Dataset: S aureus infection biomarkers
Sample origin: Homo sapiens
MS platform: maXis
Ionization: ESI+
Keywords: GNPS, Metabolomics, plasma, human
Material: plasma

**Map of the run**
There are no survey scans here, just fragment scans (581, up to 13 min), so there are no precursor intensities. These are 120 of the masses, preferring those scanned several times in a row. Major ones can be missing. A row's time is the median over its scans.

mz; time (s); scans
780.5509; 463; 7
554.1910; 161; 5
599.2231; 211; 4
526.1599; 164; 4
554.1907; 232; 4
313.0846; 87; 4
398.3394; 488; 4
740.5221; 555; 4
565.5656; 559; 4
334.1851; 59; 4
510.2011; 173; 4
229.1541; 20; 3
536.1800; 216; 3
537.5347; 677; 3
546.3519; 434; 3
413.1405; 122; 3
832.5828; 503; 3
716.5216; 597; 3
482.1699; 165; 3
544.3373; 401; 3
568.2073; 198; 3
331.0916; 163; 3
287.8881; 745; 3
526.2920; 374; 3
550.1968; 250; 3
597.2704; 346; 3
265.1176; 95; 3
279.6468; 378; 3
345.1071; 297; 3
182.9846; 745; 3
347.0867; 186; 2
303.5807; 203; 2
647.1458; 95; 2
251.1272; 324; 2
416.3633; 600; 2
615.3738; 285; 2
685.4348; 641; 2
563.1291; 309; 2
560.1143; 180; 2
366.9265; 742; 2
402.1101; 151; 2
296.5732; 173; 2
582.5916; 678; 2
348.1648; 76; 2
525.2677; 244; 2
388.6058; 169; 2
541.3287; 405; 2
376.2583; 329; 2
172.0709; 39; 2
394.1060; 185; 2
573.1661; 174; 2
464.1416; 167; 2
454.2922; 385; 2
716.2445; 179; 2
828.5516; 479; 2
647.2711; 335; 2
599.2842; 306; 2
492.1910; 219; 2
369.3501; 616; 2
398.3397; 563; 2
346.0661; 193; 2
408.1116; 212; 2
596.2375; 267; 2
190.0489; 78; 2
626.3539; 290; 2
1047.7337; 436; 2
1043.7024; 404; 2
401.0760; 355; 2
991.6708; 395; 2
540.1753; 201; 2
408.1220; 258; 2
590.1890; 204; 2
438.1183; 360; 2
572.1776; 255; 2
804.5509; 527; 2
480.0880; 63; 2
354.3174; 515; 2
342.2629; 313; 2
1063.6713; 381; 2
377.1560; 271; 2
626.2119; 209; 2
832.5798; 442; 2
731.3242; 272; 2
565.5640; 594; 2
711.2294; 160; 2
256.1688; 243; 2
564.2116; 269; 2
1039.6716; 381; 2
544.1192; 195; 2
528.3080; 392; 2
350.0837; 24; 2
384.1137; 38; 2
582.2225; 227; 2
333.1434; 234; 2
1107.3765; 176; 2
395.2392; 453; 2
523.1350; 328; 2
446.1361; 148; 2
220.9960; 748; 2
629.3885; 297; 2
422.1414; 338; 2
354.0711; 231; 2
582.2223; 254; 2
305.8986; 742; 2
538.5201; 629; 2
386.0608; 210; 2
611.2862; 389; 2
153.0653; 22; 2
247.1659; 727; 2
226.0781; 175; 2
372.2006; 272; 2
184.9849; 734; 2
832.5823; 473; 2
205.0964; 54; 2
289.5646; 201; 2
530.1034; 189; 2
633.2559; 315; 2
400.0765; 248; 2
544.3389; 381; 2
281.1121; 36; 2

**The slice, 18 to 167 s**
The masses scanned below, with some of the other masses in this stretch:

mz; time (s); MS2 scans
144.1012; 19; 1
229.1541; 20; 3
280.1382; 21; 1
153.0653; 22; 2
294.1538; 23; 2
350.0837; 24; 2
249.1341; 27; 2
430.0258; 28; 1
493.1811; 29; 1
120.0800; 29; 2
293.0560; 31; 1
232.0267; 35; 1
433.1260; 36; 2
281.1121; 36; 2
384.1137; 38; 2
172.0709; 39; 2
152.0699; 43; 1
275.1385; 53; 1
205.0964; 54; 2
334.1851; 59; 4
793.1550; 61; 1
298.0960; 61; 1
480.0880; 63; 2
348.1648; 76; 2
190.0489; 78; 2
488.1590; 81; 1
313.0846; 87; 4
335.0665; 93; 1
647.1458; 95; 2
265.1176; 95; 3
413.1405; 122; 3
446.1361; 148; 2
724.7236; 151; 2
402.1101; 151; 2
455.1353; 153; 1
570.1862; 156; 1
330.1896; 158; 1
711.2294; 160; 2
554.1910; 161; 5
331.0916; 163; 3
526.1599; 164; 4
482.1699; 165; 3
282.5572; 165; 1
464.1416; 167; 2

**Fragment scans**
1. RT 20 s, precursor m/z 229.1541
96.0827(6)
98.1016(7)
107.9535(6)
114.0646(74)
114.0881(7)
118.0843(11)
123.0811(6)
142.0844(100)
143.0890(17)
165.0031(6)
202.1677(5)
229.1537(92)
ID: The ion is C11H21N2O3+. A better scan would help confirm this. Much of the strong signal is not assigned to this ion.

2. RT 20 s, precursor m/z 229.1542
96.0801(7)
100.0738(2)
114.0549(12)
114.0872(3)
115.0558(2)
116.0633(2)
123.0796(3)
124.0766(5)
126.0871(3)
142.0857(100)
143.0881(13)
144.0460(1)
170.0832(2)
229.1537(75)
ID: Tentatively Tmap, CC(C(=O)N1CCCC1C(=O)[O-])[N+](C)(C)C (C11H20N2O3, [M+H]+). A better scan would help confirm this. (p = 0.67).
Assigned peaks: 229.1537: C11H21N2O3+ (precursor); 142.0857: C7H12NO2+ (loss of C4H9NO); 114.0549: C5H8NO2+; 96.0801: C6H10N+
Structure candidates for C11H20N2O3 [M+H]+, most likely first: 67% Tmap, CC(C(=O)N1CCCC1C(=O)[O-])[N+](C)(C)C; 33% not listed

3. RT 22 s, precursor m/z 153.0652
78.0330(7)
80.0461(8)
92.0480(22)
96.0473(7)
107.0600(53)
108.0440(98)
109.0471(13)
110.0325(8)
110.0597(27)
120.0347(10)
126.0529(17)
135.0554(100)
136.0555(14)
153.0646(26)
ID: Tentatively 2-(methylamino)pyridine-3-carboxylic acid, CNc1ncccc1C(=O)O (C7H8N2O2, [M+H]+). (p = 0.54).
Assigned peaks: 153.0646: C7H9N2O2+ (precursor); 135.0554: C7H7N2O+ (loss of H2O); 110.0597: C6H8NO+ (loss of HNCO); 108.0440: C6H6NO+ (loss of CH3NO); 107.0600: C6H7N2+ (loss of CH2O2); 78.0330: C5H4N+ (loss of C2H5NO2)
Structure candidates for C7H8N2O2 [M+H]+, most likely first: 54% 2-(methylamino)pyridine-3-carboxylic acid, CNc1ncccc1C(=O)O; 46% not listed

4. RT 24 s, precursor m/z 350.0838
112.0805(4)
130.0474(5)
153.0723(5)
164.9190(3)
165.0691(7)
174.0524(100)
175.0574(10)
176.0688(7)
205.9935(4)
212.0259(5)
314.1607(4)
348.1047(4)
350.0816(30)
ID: [M+Na]+ of C14H17NO8; probably Acetaminophen glucuronide, CC(=O)Nc1ccc(OC2OC(C(=O)O)C(O)C(O)C2O)cc1 or a near isomer. (p = 0.72). Class: Organooxygen compounds.
Assigned peaks: 350.0816: C14H17NNaO8+ (precursor); 176.0688: C10H10NO2+; 174.0524: C8H9NNaO2+; 165.0691: C13H9+; 130.0474: C3H9NNaO3+

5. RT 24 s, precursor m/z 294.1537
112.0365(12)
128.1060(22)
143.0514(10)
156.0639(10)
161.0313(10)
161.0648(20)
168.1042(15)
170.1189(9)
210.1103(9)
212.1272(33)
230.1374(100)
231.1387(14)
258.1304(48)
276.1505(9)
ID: Likely formula C12H23NO7 ([M+H]+, ion C12H24NO7+). (p = 0.80).
Assigned peaks: 230.1374: C11H20NO4+ (loss of CH2O2 + H2O); 212.1272: C11H18NO3+; 210.1103: C11H16NO3+; 156.0639: C7H10NO3+; 128.1060: C7H14NO+

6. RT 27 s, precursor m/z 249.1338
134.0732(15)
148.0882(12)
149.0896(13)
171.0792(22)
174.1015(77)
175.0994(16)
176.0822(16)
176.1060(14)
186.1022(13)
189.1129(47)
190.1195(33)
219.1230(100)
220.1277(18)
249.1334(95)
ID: Precursor ion composition C12H17N4O2+; no structure assigned.
Assigned peaks: 249.1334: C12H17N4O2+ (precursor); 219.1230: C11H15N4O+ (loss of CH2O); 190.1195: C10H14N4+•; 189.1129: C10H13N4+ (loss of C2H4O2); 186.1022: C11H12N3+ (loss of CH5NO2); 174.1015: C10H12N3+ (loss of C2H5NO2); 148.0882: C10H12O+•

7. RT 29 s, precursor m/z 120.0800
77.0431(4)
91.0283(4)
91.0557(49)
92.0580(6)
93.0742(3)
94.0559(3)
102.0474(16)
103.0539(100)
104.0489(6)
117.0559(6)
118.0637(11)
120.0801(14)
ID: The ion is C8H10N+. (p = 1.00).
Assigned peaks: 120.0801: C8H10N+ (precursor); 104.0489: C7H6N+ (loss of CH4); 103.0539: C8H7+ (loss of NH3)

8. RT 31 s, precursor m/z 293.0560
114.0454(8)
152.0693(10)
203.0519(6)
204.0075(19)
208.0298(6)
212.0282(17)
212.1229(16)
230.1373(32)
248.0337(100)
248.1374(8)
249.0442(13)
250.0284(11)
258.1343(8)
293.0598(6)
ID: Likely 3-(Cystein-S-yl)paracetamol, CC(=O)Nc1ccc(O)c(SCC(N)C(=O)O)c1 (C11H14N2O4S, [M+Na]+). A better scan would help confirm this. (p = 0.70).
Assigned peaks: 248.0337: C10H11NNaO3S+ (loss of CH3NO); 204.0075: C8H7NNaO2S+ (loss of C3H7NO2); 152.0693: C8H10NO2+
Structure candidates for C11H14N2O4S [M+Na]+, most likely first: 70% 3-(Cystein-S-yl)paracetamol, CC(=O)Nc1ccc(O)c(SCC(N)C(=O)O)c1; 30% not listed

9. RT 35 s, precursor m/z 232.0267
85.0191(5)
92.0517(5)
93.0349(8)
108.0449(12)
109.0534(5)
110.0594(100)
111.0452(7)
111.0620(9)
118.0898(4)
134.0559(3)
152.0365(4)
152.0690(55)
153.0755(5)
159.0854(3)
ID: Best ion formula, uncertain: C8H10NO5S+. The call may need more than this one scan. (p = 0.80).
Assigned peaks: 152.0690: C8H10NO2+ (loss of SO3); 110.0594: C6H8NO+
Structure candidates for C8H9NO5S [M+H]+, most likely first: 55% Paracetamol sulfate, CC(=O)Nc1ccc(OS(=O)(=O)O)cc1; 45% not listed

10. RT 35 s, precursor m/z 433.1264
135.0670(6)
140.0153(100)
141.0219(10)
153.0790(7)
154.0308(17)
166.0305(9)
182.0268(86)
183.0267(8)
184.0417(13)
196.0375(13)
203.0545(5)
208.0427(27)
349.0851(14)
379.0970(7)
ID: Likely formula C17H24N2O9S ([M+H]+, ion C17H25N2O9S+). (p = 0.83).
Assigned peaks: 349.0851: C16H17N2O5S+; 208.0427: C10H10NO2S+; 203.0545: C8H11O6+; 184.0417: C8H10NO2S+; 182.0268: C8H8NO2S+; 166.0305: C8H8NOS+; 154.0308: C7H8NOS+; 141.0219: C3H9O4S+; 140.0153: C6H6NOS+
Structure candidates for C17H24N2O9S [M+H]+, most likely first: 11% CC(=O)Nc1ccc(O)c(SCC(NCC(=O)C(O)C(O)C(O)CO)C(=O)O)c1 (in silico); 89% not listed

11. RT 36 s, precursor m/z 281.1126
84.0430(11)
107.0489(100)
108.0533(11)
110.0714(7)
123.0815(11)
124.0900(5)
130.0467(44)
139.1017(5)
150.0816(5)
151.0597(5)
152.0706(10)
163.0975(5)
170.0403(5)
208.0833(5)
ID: Likely formula C13H16N2O5 ([M+H]+, ion C13H17N2O5+). (p = 0.85). Class: Carboxylic acids and derivatives.
Assigned peaks: 152.0706: C8H10NO2+; 151.0597: C5H11O5+; 107.0489: C7H7O+; 84.0430: C4H6NO+
Structure candidates, most likely first: 7% (2,5-dioxopyrrolidin-1-yl) 3-(4-hydroxyphenyl)propanoate, O=C(CCc1ccc(O)cc1)ON1C(=O)CCC1=O as [M+NH4]+; 5% NC(=O)CCC(NC(=O)Cc1ccc(O)cc1)C(=O)O as [M+H]+ (in silico); 4% 3-hydroxyphenylacetoylglutamine, NC(=O)CCC(NC(=O)Cc1cccc(O)c1)C(=O)O as [M+H]+; 84% not listed

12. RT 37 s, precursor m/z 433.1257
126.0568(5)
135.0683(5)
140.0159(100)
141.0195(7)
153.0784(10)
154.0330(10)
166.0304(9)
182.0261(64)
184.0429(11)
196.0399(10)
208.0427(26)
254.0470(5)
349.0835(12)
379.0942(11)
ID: Likely formula C17H24N2O9S ([M+H]+, ion C17H25N2O9S+). (p = 0.85).
Assigned peaks: 379.0942: C17H19N2O6S+ (loss of 3 H2O); 349.0835: C16H17N2O5S+; 254.0470: C11H12NO4S+; 208.0427: C10H10NO2S+; 182.0261: C8H8NO2S+; 166.0304: C8H8NOS+; 154.0330: C3H8NO6+; 153.0784: C8H11NO2+•; 140.0159: C6H6NOS+
Structure candidates for C17H24N2O9S [M+H]+, most likely first: 11% CC(=O)Nc1ccc(O)c(SCC(NCC(=O)C(O)C(O)C(O)CO)C(=O)O)c1 (in silico); 89% not listed

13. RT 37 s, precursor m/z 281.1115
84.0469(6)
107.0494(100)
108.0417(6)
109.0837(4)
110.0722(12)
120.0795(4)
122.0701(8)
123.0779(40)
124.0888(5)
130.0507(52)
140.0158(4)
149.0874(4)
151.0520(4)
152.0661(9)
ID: Likely formula C13H16N2O5 ([M+H]+, ion C13H17N2O5+). (p = 0.86). Class: Carboxylic acids and derivatives.
Assigned peaks: 120.0795: C8H10N+; 107.0494: C7H7O+
Structure candidates, most likely first: 7% (2,5-dioxopyrrolidin-1-yl) 3-(4-hydroxyphenyl)propanoate, O=C(CCc1ccc(O)cc1)ON1C(=O)CCC1=O as [M+NH4]+; 5% NC(=O)CCC(NC(=O)Cc1ccc(O)cc1)C(=O)O as [M+H]+ (in silico); 4% 3-hydroxyphenylacetoylglutamine, NC(=O)CCC(NC(=O)Cc1cccc(O)c1)C(=O)O as [M+H]+; 84% not listed

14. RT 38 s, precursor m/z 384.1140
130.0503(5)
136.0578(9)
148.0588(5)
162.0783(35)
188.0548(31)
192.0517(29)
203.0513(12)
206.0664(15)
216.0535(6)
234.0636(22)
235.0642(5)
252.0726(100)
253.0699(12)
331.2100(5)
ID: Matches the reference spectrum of S-N6-succinyladenosine. Formula C14H17N5O8, ion [M+H]+, structure O=C(O)CC(Nc1ncnc2c1ncn2C1OC(CO)C(O)C1O)C(=O)O. Class: Nucleosides, nucleotides, and analogues / Purine nucleosides.
Assigned peaks: 234.0636: C11H10N2O4+•; 206.0664: C8H8N5O2+; 162.0783: C9H10N2O+•; 148.0588: C5H10NO4+

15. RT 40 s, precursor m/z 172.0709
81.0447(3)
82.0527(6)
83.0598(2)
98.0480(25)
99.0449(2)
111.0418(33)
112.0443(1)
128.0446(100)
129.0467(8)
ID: Best structure, with high confidence: Metronidazole, Cc1ncc([N+](=O)[O-])n1CCO (C6H9N3O3, [M+H]+). (p = 0.93). Class: Azoles.
Assigned peaks: 128.0446: C4H6N3O2+ (loss of C2H4O); 111.0418: C4H5N3O+•
Structure candidates for C6H9N3O3 [M+H]+, most likely first: 93% Metronidazole, Cc1ncc([N+](=O)[O-])n1CCO; 7% not listed

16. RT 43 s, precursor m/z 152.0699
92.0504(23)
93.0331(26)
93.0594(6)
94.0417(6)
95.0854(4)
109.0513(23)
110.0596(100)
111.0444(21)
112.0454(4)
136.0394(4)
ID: Best structure, with high confidence: Acetaminophen, CC(=O)Nc1ccc(O)cc1 (C8H9NO2, [M+H]+). (p = 0.94).
Assigned peaks: 111.0444: C6H7O2+ (loss of C2H3N); 110.0596: C6H8NO+ (loss of C2H2O); 109.0513: C6H7NO+•; 93.0331: C6H5O+ (loss of C2H5NO)
Structure candidates for C8H9NO2 [M+H]+, most likely first: 94% Acetaminophen, CC(=O)Nc1ccc(O)cc1; 6% not listed

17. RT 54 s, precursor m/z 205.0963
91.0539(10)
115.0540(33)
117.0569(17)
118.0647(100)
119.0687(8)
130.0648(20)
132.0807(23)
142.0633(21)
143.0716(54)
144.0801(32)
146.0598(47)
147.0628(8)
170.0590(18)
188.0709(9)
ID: Tryptophan, C11H12N2O2, [M+H]+, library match (level 2). SMILES NC(Cc1c[nH]c2ccccc12)C(=O)O Regioisomers cannot be ruled out by MS2. (Organoheterocyclic compounds > Indoles and derivatives).
Assigned peaks: 170.0590: C11H8NO+ (loss of H2O + NH3); 146.0598: C9H8NO+ (loss of C2H5NO); 144.0801: C10H10N+ (loss of CH3NO2); 143.0716: C10H9N+•; 132.0807: C9H10N+ (loss of C2H3NO2); 130.0648: C9H8N+ indolylmethyl (quinolinium); 118.0647: C8H8N+ (loss of C3H5NO2); 117.0569: C8H7N+•; 115.0540: C9H7+ (loss of C2H6N2O2); 91.0539: C7H7+

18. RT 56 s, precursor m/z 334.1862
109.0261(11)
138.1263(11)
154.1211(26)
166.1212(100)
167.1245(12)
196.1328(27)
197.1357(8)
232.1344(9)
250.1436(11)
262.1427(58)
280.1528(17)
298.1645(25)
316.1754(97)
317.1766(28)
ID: Likely formula C15H27NO7 ([M+H]+, ion C15H28NO7+). (p = 0.90).
Assigned peaks: 316.1754: C15H26NO6+ (loss of H2O); 298.1645: C15H24NO5+ (loss of 2 H2O); 280.1528: C15H22NO4+ (loss of 3 H2O); 262.1427: C15H20NO3+; 250.1436: C14H20NO3+; 196.1328: C11H18NO2+; 166.1212: C10H16NO+; 154.1211: C9H16NO+; 138.1263: C9H16N+

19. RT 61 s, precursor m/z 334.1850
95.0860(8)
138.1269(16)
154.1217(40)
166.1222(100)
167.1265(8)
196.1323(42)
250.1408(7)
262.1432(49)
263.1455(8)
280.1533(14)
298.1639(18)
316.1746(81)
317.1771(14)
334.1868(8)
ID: Likely formula C15H27NO7 ([M+H]+, ion C15H28NO7+). (p = 0.90).
Assigned peaks: 334.1868: C15H28NO7+ (precursor); 316.1746: C15H26NO6+ (loss of H2O); 298.1639: C15H24NO5+ (loss of 2 H2O); 280.1533: C15H22NO4+ (loss of 3 H2O); 262.1432: C15H20NO3+; 196.1323: C11H18NO2+; 166.1222: C10H16NO+; 154.1217: C9H16NO+; 138.1269: C9H16N+; 95.0860: C7H11+

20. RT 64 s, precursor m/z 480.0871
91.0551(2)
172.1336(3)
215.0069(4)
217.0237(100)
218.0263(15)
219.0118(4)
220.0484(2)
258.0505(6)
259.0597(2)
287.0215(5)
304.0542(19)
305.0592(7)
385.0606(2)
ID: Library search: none. Formula candidates: C19H18N3O12+, score 0.13. Precursor loses C6H8O6 to 304.0542.

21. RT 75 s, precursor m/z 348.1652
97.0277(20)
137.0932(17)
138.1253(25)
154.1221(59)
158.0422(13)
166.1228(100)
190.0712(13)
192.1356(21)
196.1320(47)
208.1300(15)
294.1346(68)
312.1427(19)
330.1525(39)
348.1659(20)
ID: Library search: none. No confident formula. Precursor loses H2O to 330.1525, 2 H2O to 312.1427. Fragments with one fitting formula: 154.1221 C9H16NO+.

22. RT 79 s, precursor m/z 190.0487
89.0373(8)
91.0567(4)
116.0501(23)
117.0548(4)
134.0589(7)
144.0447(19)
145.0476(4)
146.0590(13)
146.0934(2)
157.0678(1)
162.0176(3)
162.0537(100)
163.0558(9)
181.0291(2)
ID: [M+H]+, C10H7NO3, O=C(O)c1cc(=O)c2ccccc2[nH]1, Kynurenic acid [level 2] Alternative with the same formula: 1-oxo-1,2-dihydroisoquinoline-3-carboxylic acid (O=C(O)c1cc2ccccc2c(=O)[nH]1). Compound class: Organoheterocyclic compounds > Quinolines and derivatives.
Assigned peaks: 162.0537: C9H8NO2+ (loss of CO); 134.0589: C8H8NO+ (loss of C2O2); 89.0373: C7H5+

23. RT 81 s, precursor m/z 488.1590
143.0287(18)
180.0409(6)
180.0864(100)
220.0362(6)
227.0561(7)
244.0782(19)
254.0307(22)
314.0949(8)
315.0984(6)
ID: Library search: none. No confident formula.

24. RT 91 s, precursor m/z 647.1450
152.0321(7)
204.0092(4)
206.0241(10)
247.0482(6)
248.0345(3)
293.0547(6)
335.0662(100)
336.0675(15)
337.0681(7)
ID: Likely Acetaminophen mercapturate, CC(=O)Nc1ccc(O)c(SCC(NC(C)=O)C(=O)O)c1 (C13H16N2O5S, [2M+Na]+). (p = 0.73) Class: Carboxylic acids and derivatives. Another ion of the same compound would help confirm this.

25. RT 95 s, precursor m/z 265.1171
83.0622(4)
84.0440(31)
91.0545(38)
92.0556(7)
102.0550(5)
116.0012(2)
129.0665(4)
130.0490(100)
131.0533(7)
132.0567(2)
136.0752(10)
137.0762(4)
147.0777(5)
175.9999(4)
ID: C13H16N2O4, seen as [M+H]+. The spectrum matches Phenylacetylglutamine, NC(=O)CCC(NC(=O)Cc1ccccc1)C(=O)O (MSI level 2). Compound class: Organic acids and derivatives > Carboxylic acids and derivatives.
Assigned peaks: 136.0752: C8H10NO+; 130.0490: C5H8NO3+; 102.0550: C4H8NO2+; 91.0545: C7H7+ benzyl/tropylium; 84.0440: C4H6NO+

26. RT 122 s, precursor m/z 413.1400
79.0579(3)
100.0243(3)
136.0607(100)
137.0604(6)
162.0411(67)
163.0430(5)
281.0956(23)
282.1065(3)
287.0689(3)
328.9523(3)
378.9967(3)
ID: Level 2: N6-Threonylcarbamoyladenosine | C15H20N6O8 | [M+H]+ | CC(O)C(NC(=O)Nc1ncnc2c1ncn2C1OC(CO)C(O)C1O)C(=O)O. (Purine nucleosides).
Assigned peaks: 282.1065: C12H16N3O5+; 281.0956: C9H17N2O8+; 162.0411: C6H4N5O+

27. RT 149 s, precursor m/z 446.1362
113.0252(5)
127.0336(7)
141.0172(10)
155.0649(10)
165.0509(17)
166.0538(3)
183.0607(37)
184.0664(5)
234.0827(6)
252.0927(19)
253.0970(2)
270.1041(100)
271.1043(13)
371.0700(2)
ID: Likely formula C18H21F2N3O8 ([M+H]+, ion C18H22F2N3O8+). (p = 0.88). Class: Organooxygen compounds.
Assigned peaks: 270.1041: C12H14F2N3O2+; 234.0827: C12H10F2N3+; 165.0509: C10H7F2+; 141.0172: C6H5O4+
Structure candidates for C18H21F2N3O8 [M+H]+, most likely first: 8% CC(OC1OC(C(=O)O)C(O)C(O)C1O)C(O)(Cn1cncn1)c1ccc(F)cc1F (in silico); 5% CC(OC1OC(C(=O)O)C(O)C(O)C1O)C(O)(Cn1cncn1)c1cc(F)ccc1F (in silico); 4% CC(O)C(Cn1cncn1)(OC1OC(C(=O)O)C(O)C(O)C1O)c1ccc(F)cc1F (in silico); 83% not listed

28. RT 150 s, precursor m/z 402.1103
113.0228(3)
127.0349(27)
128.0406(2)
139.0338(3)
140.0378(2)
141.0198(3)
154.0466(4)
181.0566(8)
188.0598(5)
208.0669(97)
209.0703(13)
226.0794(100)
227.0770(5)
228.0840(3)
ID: Likely formula C16H17F2N3O7 ([M+H]+, ion C16H18F2N3O7+). (p = 0.95). Class: Organooxygen compounds.
Assigned peaks: 208.0669: C10H8F2N3+; 181.0566: C9H7F2N2+
Structure candidates for C16H17F2N3O7 [M+H]+, most likely first: 22% O=C(O)C1OC(OC(Cn2cncn2)c2ccc(F)cc2F)C(O)C(O)C1O (in silico); 78% not listed

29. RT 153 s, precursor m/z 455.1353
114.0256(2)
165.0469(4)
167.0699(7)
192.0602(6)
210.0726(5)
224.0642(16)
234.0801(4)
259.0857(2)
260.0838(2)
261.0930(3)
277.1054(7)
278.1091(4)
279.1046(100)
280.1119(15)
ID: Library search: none. Formula candidates: C20H24N4NaO5S+, score 0.09. Precursor loses C6H8O6 to 279.1046.

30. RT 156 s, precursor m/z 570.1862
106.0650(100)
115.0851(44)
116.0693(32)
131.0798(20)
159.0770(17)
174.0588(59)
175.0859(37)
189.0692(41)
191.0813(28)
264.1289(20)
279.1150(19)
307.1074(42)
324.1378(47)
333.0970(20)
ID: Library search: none. No confident formula. Fragments with one fitting formula: 116.0693 C5H10NO2+, 115.0851 C5H11N2O+, 106.0650 C7H8N+.

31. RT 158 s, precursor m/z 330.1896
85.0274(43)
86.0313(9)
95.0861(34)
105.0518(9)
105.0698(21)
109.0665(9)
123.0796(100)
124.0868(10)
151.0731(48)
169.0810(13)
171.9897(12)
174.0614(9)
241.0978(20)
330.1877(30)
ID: The ion is C16H28NO6+. A better scan would help confirm this. (p = 0.93).
Assigned peaks: 330.1877: C16H28NO6+ (precursor); 123.0796: C8H11O+; 105.0698: C8H9+; 85.0274: C4H5O2+

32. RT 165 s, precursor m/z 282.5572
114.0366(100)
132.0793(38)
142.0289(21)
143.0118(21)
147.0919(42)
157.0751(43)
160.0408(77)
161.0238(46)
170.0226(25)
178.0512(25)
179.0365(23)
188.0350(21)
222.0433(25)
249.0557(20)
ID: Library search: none. No confident formula.

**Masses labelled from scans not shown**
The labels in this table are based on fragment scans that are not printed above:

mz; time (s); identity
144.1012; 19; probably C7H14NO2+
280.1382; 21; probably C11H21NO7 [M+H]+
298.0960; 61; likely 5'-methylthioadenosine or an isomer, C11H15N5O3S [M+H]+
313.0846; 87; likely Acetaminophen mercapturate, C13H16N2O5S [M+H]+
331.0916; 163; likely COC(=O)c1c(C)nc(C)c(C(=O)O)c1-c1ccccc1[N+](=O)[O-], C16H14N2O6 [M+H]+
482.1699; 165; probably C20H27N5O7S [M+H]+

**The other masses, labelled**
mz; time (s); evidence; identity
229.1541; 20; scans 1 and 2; tentatively Tmap, C11H20N2O3 [M+H]+
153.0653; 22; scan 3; tentatively 2-(methylamino)pyridine-3-carboxylic acid, C7H8N2O2 [M+H]+
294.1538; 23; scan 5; probably C12H23NO7 [M+H]+
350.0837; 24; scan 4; likely Acetaminophen glucuronide or an isomer, C14H17NO8 [M+Na]+
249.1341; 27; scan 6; C12H17N4O2+
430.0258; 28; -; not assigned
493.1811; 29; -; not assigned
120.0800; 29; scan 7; C8H10N+
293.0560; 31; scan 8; likely 3-(Cystein-S-yl)paracetamol, C11H14N2O4S [M+Na]+
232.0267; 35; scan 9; tentatively C8H10NO5S+
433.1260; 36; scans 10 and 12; probably C17H24N2O9S [M+H]+
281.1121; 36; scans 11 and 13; probably C13H16N2O5 [M+H]+
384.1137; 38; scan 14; putatively S-N6-succinyladenosine, C14H17N5O8 [M+H]+
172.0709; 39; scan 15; Metronidazole, C6H9N3O3 [M+H]+
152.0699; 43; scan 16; Acetaminophen, C8H9NO2 [M+H]+
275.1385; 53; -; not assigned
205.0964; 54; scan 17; putatively Tryptophan, C11H12N2O2 [M+H]+
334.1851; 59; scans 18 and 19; probably C15H27NO7 [M+H]+
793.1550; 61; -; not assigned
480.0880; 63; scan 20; not assigned
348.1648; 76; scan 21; not assigned
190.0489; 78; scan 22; putatively Kynurenic acid or an isomer, C10H7NO3 [M+H]+
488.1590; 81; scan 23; not assigned
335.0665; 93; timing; probably [M+Na]+ of the molecule that gives 647.1458 (likely Acetaminophen mercapturate)
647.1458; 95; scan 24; likely Acetaminophen mercapturate, C13H16N2O5S [2M+Na]+
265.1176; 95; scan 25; putatively Phenylacetylglutamine, C13H16N2O4 [M+H]+
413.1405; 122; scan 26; putatively N6-Threonylcarbamoyladenosine, C15H20N6O8 [M+H]+
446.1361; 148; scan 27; probably C18H21F2N3O8 [M+H]+
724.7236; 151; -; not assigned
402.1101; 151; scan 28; probably C16H17F2N3O7 [M+H]+
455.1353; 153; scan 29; not assigned
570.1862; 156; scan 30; not assigned
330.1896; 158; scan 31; probably C16H28NO6+
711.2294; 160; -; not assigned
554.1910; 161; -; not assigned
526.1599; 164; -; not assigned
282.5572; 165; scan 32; not assigned
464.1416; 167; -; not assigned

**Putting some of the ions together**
- At 95 s, 2 masses probably come from one molecule, likely Acetaminophen mercapturate (C13H16N2O5S): 647.1458 [2M+Na]+ and 335.0665 [M+Na]+.